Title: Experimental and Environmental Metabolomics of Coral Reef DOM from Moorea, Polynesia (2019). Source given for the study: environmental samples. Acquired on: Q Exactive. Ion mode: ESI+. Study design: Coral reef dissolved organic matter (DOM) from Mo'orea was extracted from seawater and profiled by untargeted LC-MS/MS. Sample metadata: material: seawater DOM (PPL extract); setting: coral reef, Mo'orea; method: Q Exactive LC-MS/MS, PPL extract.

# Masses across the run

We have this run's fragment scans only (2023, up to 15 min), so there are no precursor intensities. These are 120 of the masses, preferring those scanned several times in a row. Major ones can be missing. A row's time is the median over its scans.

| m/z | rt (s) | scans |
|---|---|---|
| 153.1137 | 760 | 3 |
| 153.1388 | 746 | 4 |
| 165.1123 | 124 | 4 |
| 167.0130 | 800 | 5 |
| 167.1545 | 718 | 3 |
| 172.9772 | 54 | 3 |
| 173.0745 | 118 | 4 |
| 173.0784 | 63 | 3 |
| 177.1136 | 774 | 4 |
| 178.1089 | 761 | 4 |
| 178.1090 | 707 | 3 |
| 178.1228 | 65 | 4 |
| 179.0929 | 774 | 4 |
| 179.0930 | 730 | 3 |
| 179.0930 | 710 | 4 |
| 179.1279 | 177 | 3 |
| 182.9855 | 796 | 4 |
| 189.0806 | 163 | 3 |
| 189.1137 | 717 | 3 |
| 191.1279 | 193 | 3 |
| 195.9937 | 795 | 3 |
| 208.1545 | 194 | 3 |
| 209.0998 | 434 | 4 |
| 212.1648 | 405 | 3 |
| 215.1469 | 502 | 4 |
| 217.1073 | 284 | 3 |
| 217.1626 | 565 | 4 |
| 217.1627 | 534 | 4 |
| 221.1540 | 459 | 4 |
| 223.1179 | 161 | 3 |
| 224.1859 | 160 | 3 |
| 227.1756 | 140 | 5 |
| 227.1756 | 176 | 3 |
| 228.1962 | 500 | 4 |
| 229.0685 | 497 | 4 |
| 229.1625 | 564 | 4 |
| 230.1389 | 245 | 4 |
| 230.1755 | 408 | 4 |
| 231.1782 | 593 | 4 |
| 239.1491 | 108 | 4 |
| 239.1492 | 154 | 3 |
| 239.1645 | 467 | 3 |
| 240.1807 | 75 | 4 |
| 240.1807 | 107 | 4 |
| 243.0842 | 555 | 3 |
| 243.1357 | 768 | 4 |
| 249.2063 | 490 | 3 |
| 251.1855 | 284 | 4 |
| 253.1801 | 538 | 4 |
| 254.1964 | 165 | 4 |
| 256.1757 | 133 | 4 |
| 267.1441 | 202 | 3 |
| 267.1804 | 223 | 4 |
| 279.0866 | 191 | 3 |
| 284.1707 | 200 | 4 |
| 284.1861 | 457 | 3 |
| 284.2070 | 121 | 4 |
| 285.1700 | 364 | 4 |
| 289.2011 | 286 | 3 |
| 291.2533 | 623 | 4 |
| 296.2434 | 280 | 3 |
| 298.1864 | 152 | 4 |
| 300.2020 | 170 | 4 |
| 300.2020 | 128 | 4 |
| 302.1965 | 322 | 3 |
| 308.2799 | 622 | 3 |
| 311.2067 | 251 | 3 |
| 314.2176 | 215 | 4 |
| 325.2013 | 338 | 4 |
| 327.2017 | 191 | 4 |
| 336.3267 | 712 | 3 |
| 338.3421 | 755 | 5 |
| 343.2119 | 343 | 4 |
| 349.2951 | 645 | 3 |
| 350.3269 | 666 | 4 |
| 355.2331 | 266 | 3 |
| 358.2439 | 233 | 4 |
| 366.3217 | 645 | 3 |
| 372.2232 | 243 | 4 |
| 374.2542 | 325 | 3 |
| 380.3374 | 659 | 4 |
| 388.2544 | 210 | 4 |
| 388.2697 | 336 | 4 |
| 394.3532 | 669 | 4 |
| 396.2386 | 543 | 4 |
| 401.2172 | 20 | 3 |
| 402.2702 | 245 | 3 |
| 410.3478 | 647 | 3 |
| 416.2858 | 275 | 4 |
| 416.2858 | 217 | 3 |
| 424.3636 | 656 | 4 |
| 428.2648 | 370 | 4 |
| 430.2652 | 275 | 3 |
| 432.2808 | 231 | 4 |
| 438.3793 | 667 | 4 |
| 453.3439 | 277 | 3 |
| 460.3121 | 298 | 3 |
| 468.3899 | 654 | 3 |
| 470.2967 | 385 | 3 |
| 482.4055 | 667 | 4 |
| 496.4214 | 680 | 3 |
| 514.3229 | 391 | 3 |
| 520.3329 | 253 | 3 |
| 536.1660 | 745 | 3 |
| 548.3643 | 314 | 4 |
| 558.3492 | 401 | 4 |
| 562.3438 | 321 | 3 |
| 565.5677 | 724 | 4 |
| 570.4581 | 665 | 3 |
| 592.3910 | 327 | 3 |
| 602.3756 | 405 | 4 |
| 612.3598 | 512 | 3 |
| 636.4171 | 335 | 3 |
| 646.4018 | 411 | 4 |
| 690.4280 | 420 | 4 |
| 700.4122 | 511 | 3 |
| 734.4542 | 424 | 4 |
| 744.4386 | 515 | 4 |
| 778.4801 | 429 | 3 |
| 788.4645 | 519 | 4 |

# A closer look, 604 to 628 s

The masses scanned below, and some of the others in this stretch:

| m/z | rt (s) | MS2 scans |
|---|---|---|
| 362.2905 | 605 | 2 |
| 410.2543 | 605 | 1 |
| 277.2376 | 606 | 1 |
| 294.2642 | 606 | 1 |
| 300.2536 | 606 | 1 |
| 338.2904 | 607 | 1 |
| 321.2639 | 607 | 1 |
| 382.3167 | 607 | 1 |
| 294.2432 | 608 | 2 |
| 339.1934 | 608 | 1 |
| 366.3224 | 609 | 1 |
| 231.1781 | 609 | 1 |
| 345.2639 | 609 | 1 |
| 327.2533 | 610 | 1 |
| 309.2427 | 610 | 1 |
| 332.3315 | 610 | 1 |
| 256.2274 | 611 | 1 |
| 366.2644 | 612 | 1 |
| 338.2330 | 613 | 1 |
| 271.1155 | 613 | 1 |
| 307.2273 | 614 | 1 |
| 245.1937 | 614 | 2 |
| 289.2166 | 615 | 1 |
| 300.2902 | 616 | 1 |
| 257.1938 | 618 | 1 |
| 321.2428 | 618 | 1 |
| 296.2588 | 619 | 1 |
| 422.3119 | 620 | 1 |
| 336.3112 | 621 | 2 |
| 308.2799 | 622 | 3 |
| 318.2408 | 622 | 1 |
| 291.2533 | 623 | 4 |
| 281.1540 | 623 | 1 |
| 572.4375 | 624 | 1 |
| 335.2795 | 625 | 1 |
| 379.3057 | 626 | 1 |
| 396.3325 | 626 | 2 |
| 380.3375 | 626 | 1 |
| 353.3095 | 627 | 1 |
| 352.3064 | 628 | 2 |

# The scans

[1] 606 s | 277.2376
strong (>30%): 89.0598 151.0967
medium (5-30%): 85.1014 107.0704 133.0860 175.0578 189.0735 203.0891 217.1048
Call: [M+H]+ of C15H32O4, probably 2-[2-(2-nonoxyethoxy)ethoxy]ethanol, CCCCCCCCCOCCOCCOCCO. Estimated probability 0.71. Likely class: Organooxygen compounds.
Annotated peaks:
- 151.0967 C6H15O4+ (*OCCOCCOCCO)
- 107.0704 C4H11O3+ (*OCCOCCO)
- 85.1014 C6H13+ (*CCCCCC)
Ranked candidates for C15H32O4 [M+H]+:
- 2-[2-(2-nonoxyethoxy)ethoxy]ethanol, CCCCCCCCCOCCOCCOCCO 0.71
- 2-[2-[2-(2-methyloctoxy)ethoxy]ethoxy]ethanol, CCCCCCC(C)COCCOCCOCCO 0.03
- not listed 0.26

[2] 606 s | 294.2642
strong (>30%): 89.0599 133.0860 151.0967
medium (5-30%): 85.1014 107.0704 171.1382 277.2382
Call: Comes out with scan 1, and together they fit one molecule, C15H32O4, as [M+H]+ there and [M+NH4]+ here. So this ion is probably C15H36NO4+.
Annotated peaks:
- 277.2382 C15H33O4+ (NH3 lost)
- 151.0967 C6H15O4+ (C9H21N lost)
- 107.0704 C4H11O3+ (C11H25NO lost)
- 85.1014 C6H13+
Ranked candidates for C15H32O4 [M+NH4]+:
- 2-[2-(2-nonoxyethoxy)ethoxy]ethanol, CCCCCCCCCOCCOCCOCCO 0.45
- 2-[2-[2-(7-methyloctoxy)ethoxy]ethoxy]ethanol, CC(C)CCCCCCOCCOCCOCCO 0.04
- not listed 0.51

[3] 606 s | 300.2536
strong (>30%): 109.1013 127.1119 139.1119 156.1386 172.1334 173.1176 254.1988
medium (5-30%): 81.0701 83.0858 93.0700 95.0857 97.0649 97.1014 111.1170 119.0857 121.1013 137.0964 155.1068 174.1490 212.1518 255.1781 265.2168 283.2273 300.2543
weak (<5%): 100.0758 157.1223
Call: Ion formula C17H34NO3+; adduct and structure open. Estimated probability 0.99.
Annotated peaks:
- 300.2543 precursor
- 283.2273 C17H31O3+ (NH3 lost)
- 265.2168 C17H29O2+ (H2O + NH3 lost)
- 174.1490 C9H20NO2+ (C8H14O lost)
- 173.1176 C9H17O3+ (C8H17N lost)
- 172.1334 C9H18NO2+ (C8H16O lost)
- 157.1223 C9H17O2+ (C8H17NO lost)
- 156.1386 C9H18NO+ (C8H16O2 lost)
- 155.1068 C9H15O2+ (C8H19NO lost)
- 139.1119 C9H15O+ (C8H19NO2 lost)
- 137.0964 C9H13O+
- 127.1119 C8H15O+ (C9H19NO2 lost)
- 121.1013 C9H13+
- 119.0857 C9H11+
- 111.1170 C8H15+ (C9H19NO3 lost)
- 109.1013 C8H13+ (C9H21NO3 lost)
- 100.0758 C5H10NO+
- 97.1014 C7H13+
- 97.0649 C6H9O+
- 95.0857 C7H11+
- 93.0700 C7H9+
- 83.0858 C6H11+
- 81.0701 C6H9+

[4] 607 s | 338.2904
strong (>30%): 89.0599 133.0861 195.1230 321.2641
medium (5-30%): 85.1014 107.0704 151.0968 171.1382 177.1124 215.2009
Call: Ion C17H40NO5+, likely [M+NH4]+ of C17H36O5; structure open. Estimated probability 1.00. Likely class: Organooxygen compounds.
Annotated peaks:
- 321.2641 C17H37O5+ (NH3 lost)
- 195.1230 C8H19O5+ (C9H21N lost)
- 171.1382 C10H19O2+
- 151.0968 C6H15O4+ (C11H25NO lost)
- 107.0704 C4H11O3+
- 85.1014 C6H13+
Ranked candidates for C17H36O5 [M+NH4]+:
- 2-[2-[2-(2-nonoxyethoxy)ethoxy]ethoxy]ethanol, CCCCCCCCCOCCOCCOCCOCCO 0.34
- 2-[2-[2-[2-(7-methyloctoxy)ethoxy]ethoxy]ethoxy]ethanol, CC(C)CCCCCCOCCOCCOCCOCCO 0.06
- not listed 0.60

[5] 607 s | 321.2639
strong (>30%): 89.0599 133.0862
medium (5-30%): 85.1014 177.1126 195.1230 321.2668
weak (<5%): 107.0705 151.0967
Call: Comes out with scan 4, and the two masses fit one molecule, C17H36O5, as [M+NH4]+ there and [M+H]+ here. So this ion is probably C17H37O5+.
Annotated peaks:
- 321.2668 precursor
- 195.1230 C8H19O5+ (C9H18 lost)
- 151.0967 C6H15O4+ (C11H22O lost)
- 107.0705 C4H11O3+
- 85.1014 C6H13+
Ranked candidates for C17H36O5 [M+H]+:
- 2-[2-[2-(2-nonoxyethoxy)ethoxy]ethoxy]ethanol, CCCCCCCCCOCCOCCOCCOCCO 0.49
- 2-[2-[2-[2-(7-methyloctoxy)ethoxy]ethoxy]ethoxy]ethanol, CC(C)CCCCCCOCCOCCOCCOCCO 0.04
- 2-[2-[2-[2-(2-methyloctoxy)ethoxy]ethoxy]ethoxy]ethanol, CCCCCCC(C)COCCOCCOCCOCCO 0.04
- 2-[2-[2-[2-(3-methyloctoxy)ethoxy]ethoxy]ethoxy]ethanol, CCCCCC(C)CCOCCOCCOCCOCCO 0.04
- 2-[2-[2-[2-(6-methyloctoxy)ethoxy]ethoxy]ethoxy]ethanol, CCC(C)CCCCCOCCOCCOCCOCCO 0.03
- not listed 0.36

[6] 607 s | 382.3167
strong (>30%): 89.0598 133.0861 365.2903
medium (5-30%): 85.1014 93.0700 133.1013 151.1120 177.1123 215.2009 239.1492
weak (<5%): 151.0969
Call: Ion C19H44NO6+, likely [M+NH4]+ of C19H40O6; structure open. Estimated probability 0.98. Likely class: Organooxygen compounds.
Annotated peaks:
- 365.2903 C19H41O6+ (NH3 lost)
- 239.1492 C10H23O6+ (C9H21N lost)
- 177.1123 C8H17O4+
- 151.1120 C10H15O+
- 151.0969 C6H15O4+
- 133.1013 C10H13+
- 133.0861 C6H13O3+
- 93.0700 C7H9+
- 89.0598 C4H9O2+
- 85.1014 C6H13+

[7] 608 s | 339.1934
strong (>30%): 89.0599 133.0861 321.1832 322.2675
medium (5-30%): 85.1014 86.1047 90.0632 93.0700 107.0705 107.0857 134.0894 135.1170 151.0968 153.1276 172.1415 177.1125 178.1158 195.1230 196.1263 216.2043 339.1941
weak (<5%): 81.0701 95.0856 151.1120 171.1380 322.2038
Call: Ion formula C20H28NaO3+; adduct and structure open. This ion alone may not settle the call. Estimated probability 0.98.
Annotated peaks:
- 339.1941 precursor
- 321.1832 C20H26NaO2+ (H2O lost)
- 171.1380 C10H19O2+ (C10H9NaO lost)
- 153.1276 C10H17O+ (C10H11NaO2 lost)
- 151.1120 C10H15O+ (C10H13NaO2 lost)
- 135.1170 C10H15+
- 107.0857 C8H11+
- 107.0705 C4H11O3+
- 95.0856 C7H11+
- 93.0700 C7H9+
- 85.1014 C6H13+
- 81.0701 C6H9+

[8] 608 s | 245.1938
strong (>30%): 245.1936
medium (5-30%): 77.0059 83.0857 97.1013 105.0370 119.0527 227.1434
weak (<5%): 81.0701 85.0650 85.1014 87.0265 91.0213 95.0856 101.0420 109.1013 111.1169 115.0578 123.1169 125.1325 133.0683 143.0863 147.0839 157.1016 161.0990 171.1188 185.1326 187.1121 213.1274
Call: Ion C14H29OS+, likely [M+H]+ of C14H28OS; structure open. Estimated probability 0.88.
Annotated peaks:
- 245.1936 precursor
- 161.0990 C8H17OS+ (C6H12 lost)
- 147.0839 C7H15OS+ (C7H14 lost)
- 133.0683 C6H13OS+ (C8H16 lost)
- 125.1325 C9H17+ (C5H12OS lost)
- 123.1169 C9H15+
- 119.0527 C5H11OS+ (C9H18 lost)
- 115.0578 C6H11S+ (C8H18O lost)
- 111.1169 C8H15+ (C6H14OS lost)
- 109.1013 C8H13+
- 105.0370 C4H9OS+ (C10H20 lost)
- 101.0420 C5H9S+ (C9H20O lost)
- 97.1013 C7H13+ (C7H16OS lost)
- 95.0856 C7H11+
- 91.0213 C3H7OS+ (C11H22 lost)
- 87.0265 C4H7S+ (C10H22O lost)
- 85.1014 C6H13+ (C8H16OS lost)
- 85.0650 C5H9O+ (C9H20S lost)
- 83.0857 C6H11+ (C8H18OS lost)
- 81.0701 C6H9+
- 77.0059 C2H5OS+ (C12H24 lost)

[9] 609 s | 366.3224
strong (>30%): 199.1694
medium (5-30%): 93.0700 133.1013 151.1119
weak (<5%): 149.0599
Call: Ion C19H44NO5+, likely [M+NH4]+ of C19H40O5; structure open. Estimated probability 0.90. Likely class: Organooxygen compounds. This scan alone may not settle the call.
Annotated peaks:
- 199.1694 C12H23O2+
- 151.1119 C10H15O+
- 133.1013 C10H13+
- 93.0700 C7H9+
Ranked candidates for C19H40O5 [M+NH4]+:
- 2-[2-[2-(2-undecoxyethoxy)ethoxy]ethoxy]ethanol, CCCCCCCCCCCOCCOCCOCCOCCO 0.20
- not listed 0.80

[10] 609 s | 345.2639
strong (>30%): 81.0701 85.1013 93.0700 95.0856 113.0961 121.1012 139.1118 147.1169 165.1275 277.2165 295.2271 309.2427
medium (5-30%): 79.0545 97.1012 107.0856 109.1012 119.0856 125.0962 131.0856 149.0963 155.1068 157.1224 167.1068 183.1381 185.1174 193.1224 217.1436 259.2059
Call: A weak lead: FA 18:1;O3 methyl ester, C19H36O5, [M+H]+. Estimated probability 0.54.
Annotated peaks:
- 309.2427 C19H33O3+ (2 H2O lost)
- 295.2271 C18H31O3+
- 277.2165 C18H29O2+
- 259.2059 C18H27O+
- 217.1436 C11H21O4+ (C8H16O lost)
- 185.1174 C10H17O3+ (C9H20O2 lost)
- 183.1381 C11H19O2+ (C8H18O3 lost)
- 167.1068 C10H15O2+
- 165.1275 C11H17O+
- 157.1224 C9H17O2+ (C10H20O3 lost)
- 155.1068 C9H15O2+ (C10H22O3 lost)
- 149.0963 C10H13O+
- 147.1169 C11H15+
- 139.1118 C9H15O+
- 131.0856 C10H11+
- 125.0962 C8H13O+
- 121.1012 C9H13+
- 119.0856 C9H11+
- 113.0961 C7H13O+
- 109.1012 C8H13+
- 107.0856 C8H11+
- 97.1012 C7H13+
- 95.0856 C7H11+
- 93.0700 C7H9+
- 85.1013 C6H13+
- 81.0701 C6H9+
- 79.0545 C6H7+

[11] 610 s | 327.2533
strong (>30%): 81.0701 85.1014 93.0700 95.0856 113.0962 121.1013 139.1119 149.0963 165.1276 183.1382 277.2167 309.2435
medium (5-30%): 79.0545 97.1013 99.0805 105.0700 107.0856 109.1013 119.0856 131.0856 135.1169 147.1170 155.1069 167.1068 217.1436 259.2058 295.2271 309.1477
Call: Elutes with scan 10, and the two masses fit one molecule, C19H36O5, as [M+H]+ there and [M+H-H2O]+ here. That would make the ion C19H35O4+.
Annotated peaks:
- 309.2435 C19H33O3+ (H2O lost)
- 295.2271 C18H31O3+ (CH4O lost)
- 277.2167 C18H29O2+
- 259.2058 C18H27O+
- 217.1436 C11H21O4+ (C8H14 lost)
- 183.1382 C11H19O2+ (C8H16O2 lost)
- 167.1068 C10H15O2+ (C9H20O2 lost)
- 165.1276 C11H17O+ (C8H18O3 lost)
- 155.1069 C9H15O2+ (C10H20O2 lost)
- 149.0963 C10H13O+
- 147.1170 C11H15+
- 139.1119 C9H15O+ (C10H20O3 lost)
- 135.1169 C10H15+ (C9H20O4 lost)
- 131.0856 C10H11+
- 121.1013 C9H13+
- 119.0856 C9H11+
- 113.0962 C7H13O+
- 109.1013 C8H13+
- 107.0856 C8H11+
- 105.0700 C8H9+
- 99.0805 C6H11O+
- 97.1013 C7H13+
- 95.0856 C7H11+
- 93.0700 C7H9+
- 85.1014 C6H13+
- 81.0701 C6H9+
- 79.0545 C6H7+

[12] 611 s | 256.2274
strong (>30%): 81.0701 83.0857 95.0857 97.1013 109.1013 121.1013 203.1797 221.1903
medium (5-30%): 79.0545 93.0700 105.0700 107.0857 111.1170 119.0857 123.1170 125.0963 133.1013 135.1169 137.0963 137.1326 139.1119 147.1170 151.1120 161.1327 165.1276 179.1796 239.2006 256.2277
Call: Ion formula C15H30NO2+; adduct and structure open. Estimated probability 0.99.
Annotated peaks:
- 256.2277 precursor
- 239.2006 C15H27O2+ (NH3 lost)
- 221.1903 C15H25O+ (H2O + NH3 lost)
- 203.1797 C15H23+ (2 H2O + NH3 lost)
- 179.1796 C13H23+ (C2H7NO2 lost)
- 161.1327 C12H17+
- 139.1119 C9H15O+ (C6H15NO lost)
- 137.1326 C10H17+ (C5H13NO2 lost)
- 137.0963 C9H13O+
- 135.1169 C10H15+
- 133.1013 C10H13+
- 125.0963 C8H13O+ (C7H17NO lost)
- 123.1170 C9H15+ (C6H15NO2 lost)
- 121.1013 C9H13+
- 119.0857 C9H11+
- 111.1170 C8H15+ (C7H15NO2 lost)
- 109.1013 C8H13+ (C7H17NO2 lost)
- 107.0857 C8H11+
- 105.0700 C8H9+
- 97.1013 C7H13+ (C8H17NO2 lost)
- 95.0857 C7H11+ (C8H19NO2 lost)
- 93.0700 C7H9+
- 83.0857 C6H11+ (C9H19NO2 lost)
- 81.0701 C6H9+ (C9H21NO2 lost)
- 79.0545 C6H7+

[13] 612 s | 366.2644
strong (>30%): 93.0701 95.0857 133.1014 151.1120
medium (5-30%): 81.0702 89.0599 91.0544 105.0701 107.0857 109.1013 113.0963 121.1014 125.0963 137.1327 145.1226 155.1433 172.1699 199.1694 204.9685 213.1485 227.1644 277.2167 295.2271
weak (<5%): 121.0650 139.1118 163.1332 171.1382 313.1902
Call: Ion formula C21H36NO4+; adduct and structure open. Estimated probability 1.00.
Annotated peaks:
- 295.2271 C18H31O3+ (C3H5NO lost)
- 277.2167 C18H29O2+ (C3H7NO2 lost)
- 227.1644 C13H23O3+ (C8H13NO lost)
- 213.1485 C12H21O3+ (C9H15NO lost)
- 199.1694 C12H23O2+ (C9H13NO2 lost)
- 172.1699 C10H22NO+ (C11H14O3 lost)
- 171.1382 C10H19O2+ (C11H17NO2 lost)
- 163.1332 C8H19O3+
- 155.1433 C10H19O+
- 151.1120 C10H15O+
- 145.1226 C8H17O2+
- 139.1118 C9H15O+
- 137.1327 C10H17+
- 133.1014 C10H13+
- 125.0963 C8H13O+
- 121.1014 C9H13+
- 121.0650 C8H9O+
- 113.0963 C7H13O+
- 109.1013 C8H13+
- 107.0857 C8H11+
- 105.0701 C8H9+
- 95.0857 C7H11+
- 93.0701 C7H9+
- 91.0544 C7H7+
- 81.0702 C6H9+

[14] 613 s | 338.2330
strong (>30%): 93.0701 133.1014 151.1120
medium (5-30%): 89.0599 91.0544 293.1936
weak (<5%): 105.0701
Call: Ion C19H32NO4+, likely [M+NH4]+ of C19H28O4; structure open. Estimated probability 0.93.
Annotated peaks:
- 151.1120 C10H15O+ (C9H17NO3 lost)
- 133.1014 C10H13+
- 105.0701 C8H9+
- 93.0701 C7H9+
- 91.0544 C7H7+

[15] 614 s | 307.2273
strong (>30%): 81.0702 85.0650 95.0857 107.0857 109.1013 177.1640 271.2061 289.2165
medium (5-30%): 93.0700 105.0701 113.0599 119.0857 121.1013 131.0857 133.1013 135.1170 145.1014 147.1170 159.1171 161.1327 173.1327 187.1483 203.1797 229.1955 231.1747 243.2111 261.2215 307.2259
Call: Ion formula C19H31O3+; adduct and structure open. Estimated probability 1.00.
Annotated peaks:
- 307.2259 precursor
- 289.2165 C19H29O2+ (H2O lost)
- 271.2061 C19H27O+ (2 H2O lost)
- 261.2215 C18H29O+ (CH2O2 lost)
- 243.2111 C18H27+ (CH2O2 + H2O lost)
- 231.1747 C16H23O+ (C3H8O2 lost)
- 229.1955 C17H25+ (C2H6O3 lost)
- 203.1797 C15H23+ (C4H8O3 lost)
- 187.1483 C14H19+ (C5H12O3 lost)
- 177.1640 C13H21+ (C6H10O3 lost)
- 173.1327 C13H17+ (C6H14O3 lost)
- 161.1327 C12H17+ (C7H14O3 lost)
- 159.1171 C12H15+ (C7H16O3 lost)
- 147.1170 C11H15+ (C8H16O3 lost)
- 145.1014 C11H13+ (C8H18O3 lost)
- 135.1170 C10H15+ (C9H16O3 lost)
- 133.1013 C10H13+ (C9H18O3 lost)
- 131.0857 C10H11+ (C9H20O3 lost)
- 121.1013 C9H13+ (C10H18O3 lost)
- 119.0857 C9H11+ (C10H20O3 lost)
- 113.0599 C6H9O2+ (C13H22O lost)
- 109.1013 C8H13+ (C11H18O3 lost)
- 107.0857 C8H11+
- 105.0701 C8H9+
- 95.0857 C7H11+
- 93.0700 C7H9+
- 85.0650 C5H9O+
- 81.0702 C6H9+

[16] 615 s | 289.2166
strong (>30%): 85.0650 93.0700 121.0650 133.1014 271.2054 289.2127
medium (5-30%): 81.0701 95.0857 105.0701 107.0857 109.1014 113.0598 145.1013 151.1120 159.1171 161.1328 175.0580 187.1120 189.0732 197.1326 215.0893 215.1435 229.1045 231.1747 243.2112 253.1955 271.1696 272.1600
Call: Ion formula C19H29O2+; adduct and structure open. Estimated probability 1.00.
Annotated peaks:
- 271.2054 C19H27O+ (H2O lost)
- 253.1955 C19H25+ (2 H2O lost)
- 243.2112 C18H27+ (CH2O2 lost)
- 231.1747 C16H23O+ (C3H6O lost)
- 215.1435 C15H19O+ (C4H10O lost)
- 187.1120 C13H15O+ (C6H14O lost)
- 161.1328 C12H17+ (C7H12O2 lost)
- 159.1171 C12H15+ (C7H14O2 lost)
- 151.1120 C10H15O+ (C9H14O lost)
- 145.1013 C11H13+ (C8H16O2 lost)
- 133.1014 C10H13+ (C9H16O2 lost)
- 121.0650 C8H9O+ (C11H20O lost)
- 113.0598 C6H9O2+ (C13H20 lost)
- 109.1014 C8H13+ (C11H16O2 lost)
- 107.0857 C8H11+ (C11H18O2 lost)
- 105.0701 C8H9+ (C11H20O2 lost)
- 95.0857 C7H11+ (C12H18O2 lost)
- 93.0700 C7H9+ (C12H20O2 lost)
- 85.0650 C5H9O+
- 81.0701 C6H9+

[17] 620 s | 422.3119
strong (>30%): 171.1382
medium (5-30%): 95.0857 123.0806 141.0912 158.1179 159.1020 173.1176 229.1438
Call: Tentative composition C21H44NO7+. Estimated probability 0.61.
Annotated peaks:
- 229.1438 C12H21O4+
- 173.1176 C9H17O3+
- 171.1382 C10H19O2+
- 159.1020 C8H15O3+
- 158.1179 C8H16NO2+
- 141.0912 C8H13O2+
- 123.0806 C8H11O+
- 95.0857 C7H11+

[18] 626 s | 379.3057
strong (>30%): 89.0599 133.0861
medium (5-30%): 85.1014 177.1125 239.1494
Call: Level 3: related to the [M+H]+ ion of Laureth-5, CCCCCCCCCCCCOCCOCCOCCOCCOCCO, with -C2H4 (-28.0313 Da). Ion C20H43O6+, neutral C20H42O6. Suggests C2H4 fewer (chain two carbons shorter). The formula is firmer than the structure.
Annotated peaks:
- 239.1494 C10H23O6+ (C10H20 lost)
- 177.1125 C8H17O4+
- 133.0861 C6H13O3+
- 89.0599 C4H9O2+
- 85.1014 C6H13+

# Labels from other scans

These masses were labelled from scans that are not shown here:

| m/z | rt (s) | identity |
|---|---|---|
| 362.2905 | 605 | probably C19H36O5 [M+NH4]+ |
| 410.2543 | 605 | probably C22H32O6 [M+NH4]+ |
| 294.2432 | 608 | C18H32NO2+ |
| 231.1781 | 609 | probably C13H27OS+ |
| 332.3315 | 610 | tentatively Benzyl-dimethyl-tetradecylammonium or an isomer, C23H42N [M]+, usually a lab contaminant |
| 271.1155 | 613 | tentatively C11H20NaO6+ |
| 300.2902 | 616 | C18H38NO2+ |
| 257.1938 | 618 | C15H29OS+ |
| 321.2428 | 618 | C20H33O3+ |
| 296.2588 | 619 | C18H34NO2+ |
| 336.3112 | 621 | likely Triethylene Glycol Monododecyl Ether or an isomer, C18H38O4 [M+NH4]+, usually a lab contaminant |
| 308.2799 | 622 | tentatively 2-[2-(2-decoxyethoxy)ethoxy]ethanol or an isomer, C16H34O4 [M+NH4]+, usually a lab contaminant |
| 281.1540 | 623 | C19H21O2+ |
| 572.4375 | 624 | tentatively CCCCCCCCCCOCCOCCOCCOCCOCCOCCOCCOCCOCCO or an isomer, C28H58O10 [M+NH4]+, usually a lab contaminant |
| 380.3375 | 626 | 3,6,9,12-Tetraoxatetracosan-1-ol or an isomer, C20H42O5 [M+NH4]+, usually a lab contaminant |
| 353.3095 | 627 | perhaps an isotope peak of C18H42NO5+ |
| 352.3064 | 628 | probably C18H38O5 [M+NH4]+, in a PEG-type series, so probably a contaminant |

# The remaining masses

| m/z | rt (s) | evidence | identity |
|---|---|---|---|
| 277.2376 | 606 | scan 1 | likely 2-[2-(2-nonoxyethoxy)ethoxy]ethanol, C15H32O4 [M+H]+, usually a lab contaminant |
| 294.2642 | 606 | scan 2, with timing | probably [M+NH4]+ of the molecule that gives 277.2376 (likely 2-[2-(2-nonoxyethoxy)ethoxy]ethanol), usually a lab contaminant |
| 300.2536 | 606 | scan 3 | C17H34NO3+ |
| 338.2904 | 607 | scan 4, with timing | probably [M+NH4]+ of the molecule that gives 321.2639 (C17H36O5) |
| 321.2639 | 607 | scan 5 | probably C17H36O5 [M+H]+ |
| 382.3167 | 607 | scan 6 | probably C19H40O6 [M+NH4]+ |
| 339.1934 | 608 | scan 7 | probably C20H28NaO3+ |
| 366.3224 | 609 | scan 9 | probably C19H40O5 [M+NH4]+ |
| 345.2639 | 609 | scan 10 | tentatively FA 18:1;O3 methyl ester, C19H36O5 [M+H]+ |
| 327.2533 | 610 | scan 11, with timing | probably [M+H-H2O]+ of the molecule that gives 345.2639 (tentatively FA 18:1;O3 methyl ester) |
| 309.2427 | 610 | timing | probably [M+H-2H2O]+ of the molecule that gives 345.2639 (tentatively FA 18:1;O3 methyl ester) |
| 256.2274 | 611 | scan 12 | C15H30NO2+ |
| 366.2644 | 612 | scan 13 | C21H36NO4+ |
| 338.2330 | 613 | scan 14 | probably C19H28O4 [M+NH4]+ |
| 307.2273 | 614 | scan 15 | C19H31O3+ |
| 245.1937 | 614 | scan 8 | probably C14H28OS [M+H]+ |
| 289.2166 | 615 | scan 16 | C19H29O2+ |
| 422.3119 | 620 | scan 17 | tentatively C21H44NO7+ |
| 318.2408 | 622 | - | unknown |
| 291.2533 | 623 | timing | probably [M+H]+ of the molecule that gives 308.2799 (tentatively 2-[2-(2-decoxyethoxy)ethoxy]ethanol or an isomer), usually a lab contaminant |
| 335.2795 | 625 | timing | probably [M+H]+ of the molecule that gives 352.3064 (C18H38O5), in a PEG-type series, so probably a contaminant |
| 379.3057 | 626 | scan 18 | probably C20H42O6 [M+H]+ |
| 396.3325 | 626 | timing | probably [M+NH4]+ of the molecule that gives 379.3057 (C20H42O6) |

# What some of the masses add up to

- At 606 s, 2 masses probably come from one molecule, likely 2-[2-(2-nonoxyethoxy)ethoxy]ethanol (C15H32O4), usually a lab contaminant: 277.2376 [M+H]+ and 294.2642 [M+NH4]+.
- At 607 s, 2 masses probably come from one molecule, C17H36O5: 321.2639 [M+H]+ and 338.2904 [M+NH4]+.
- At 609 s, 3 masses probably come from one molecule, tentatively FA 18:1;O3 methyl ester (C19H36O5): 345.2639 [M+H]+, 327.2533 [M+H-H2O]+ and 309.2427 [M+H-2H2O]+.
- At 622 s, 2 masses probably come from one molecule, tentatively 2-[2-(2-decoxyethoxy)ethoxy]ethanol or an isomer (C16H34O4), usually a lab contaminant: 308.2799 [M+NH4]+ and 291.2533 [M+H]+.
- At 626 s, 2 masses probably come from one molecule, C20H42O6: 379.3057 [M+H]+ and 396.3325 [M+NH4]+.
- At 628 s, 2 masses probably come from one molecule, C18H38O5, in a PEG-type series, so probably a contaminant: 352.3064 [M+NH4]+ and 335.2795 [M+H]+.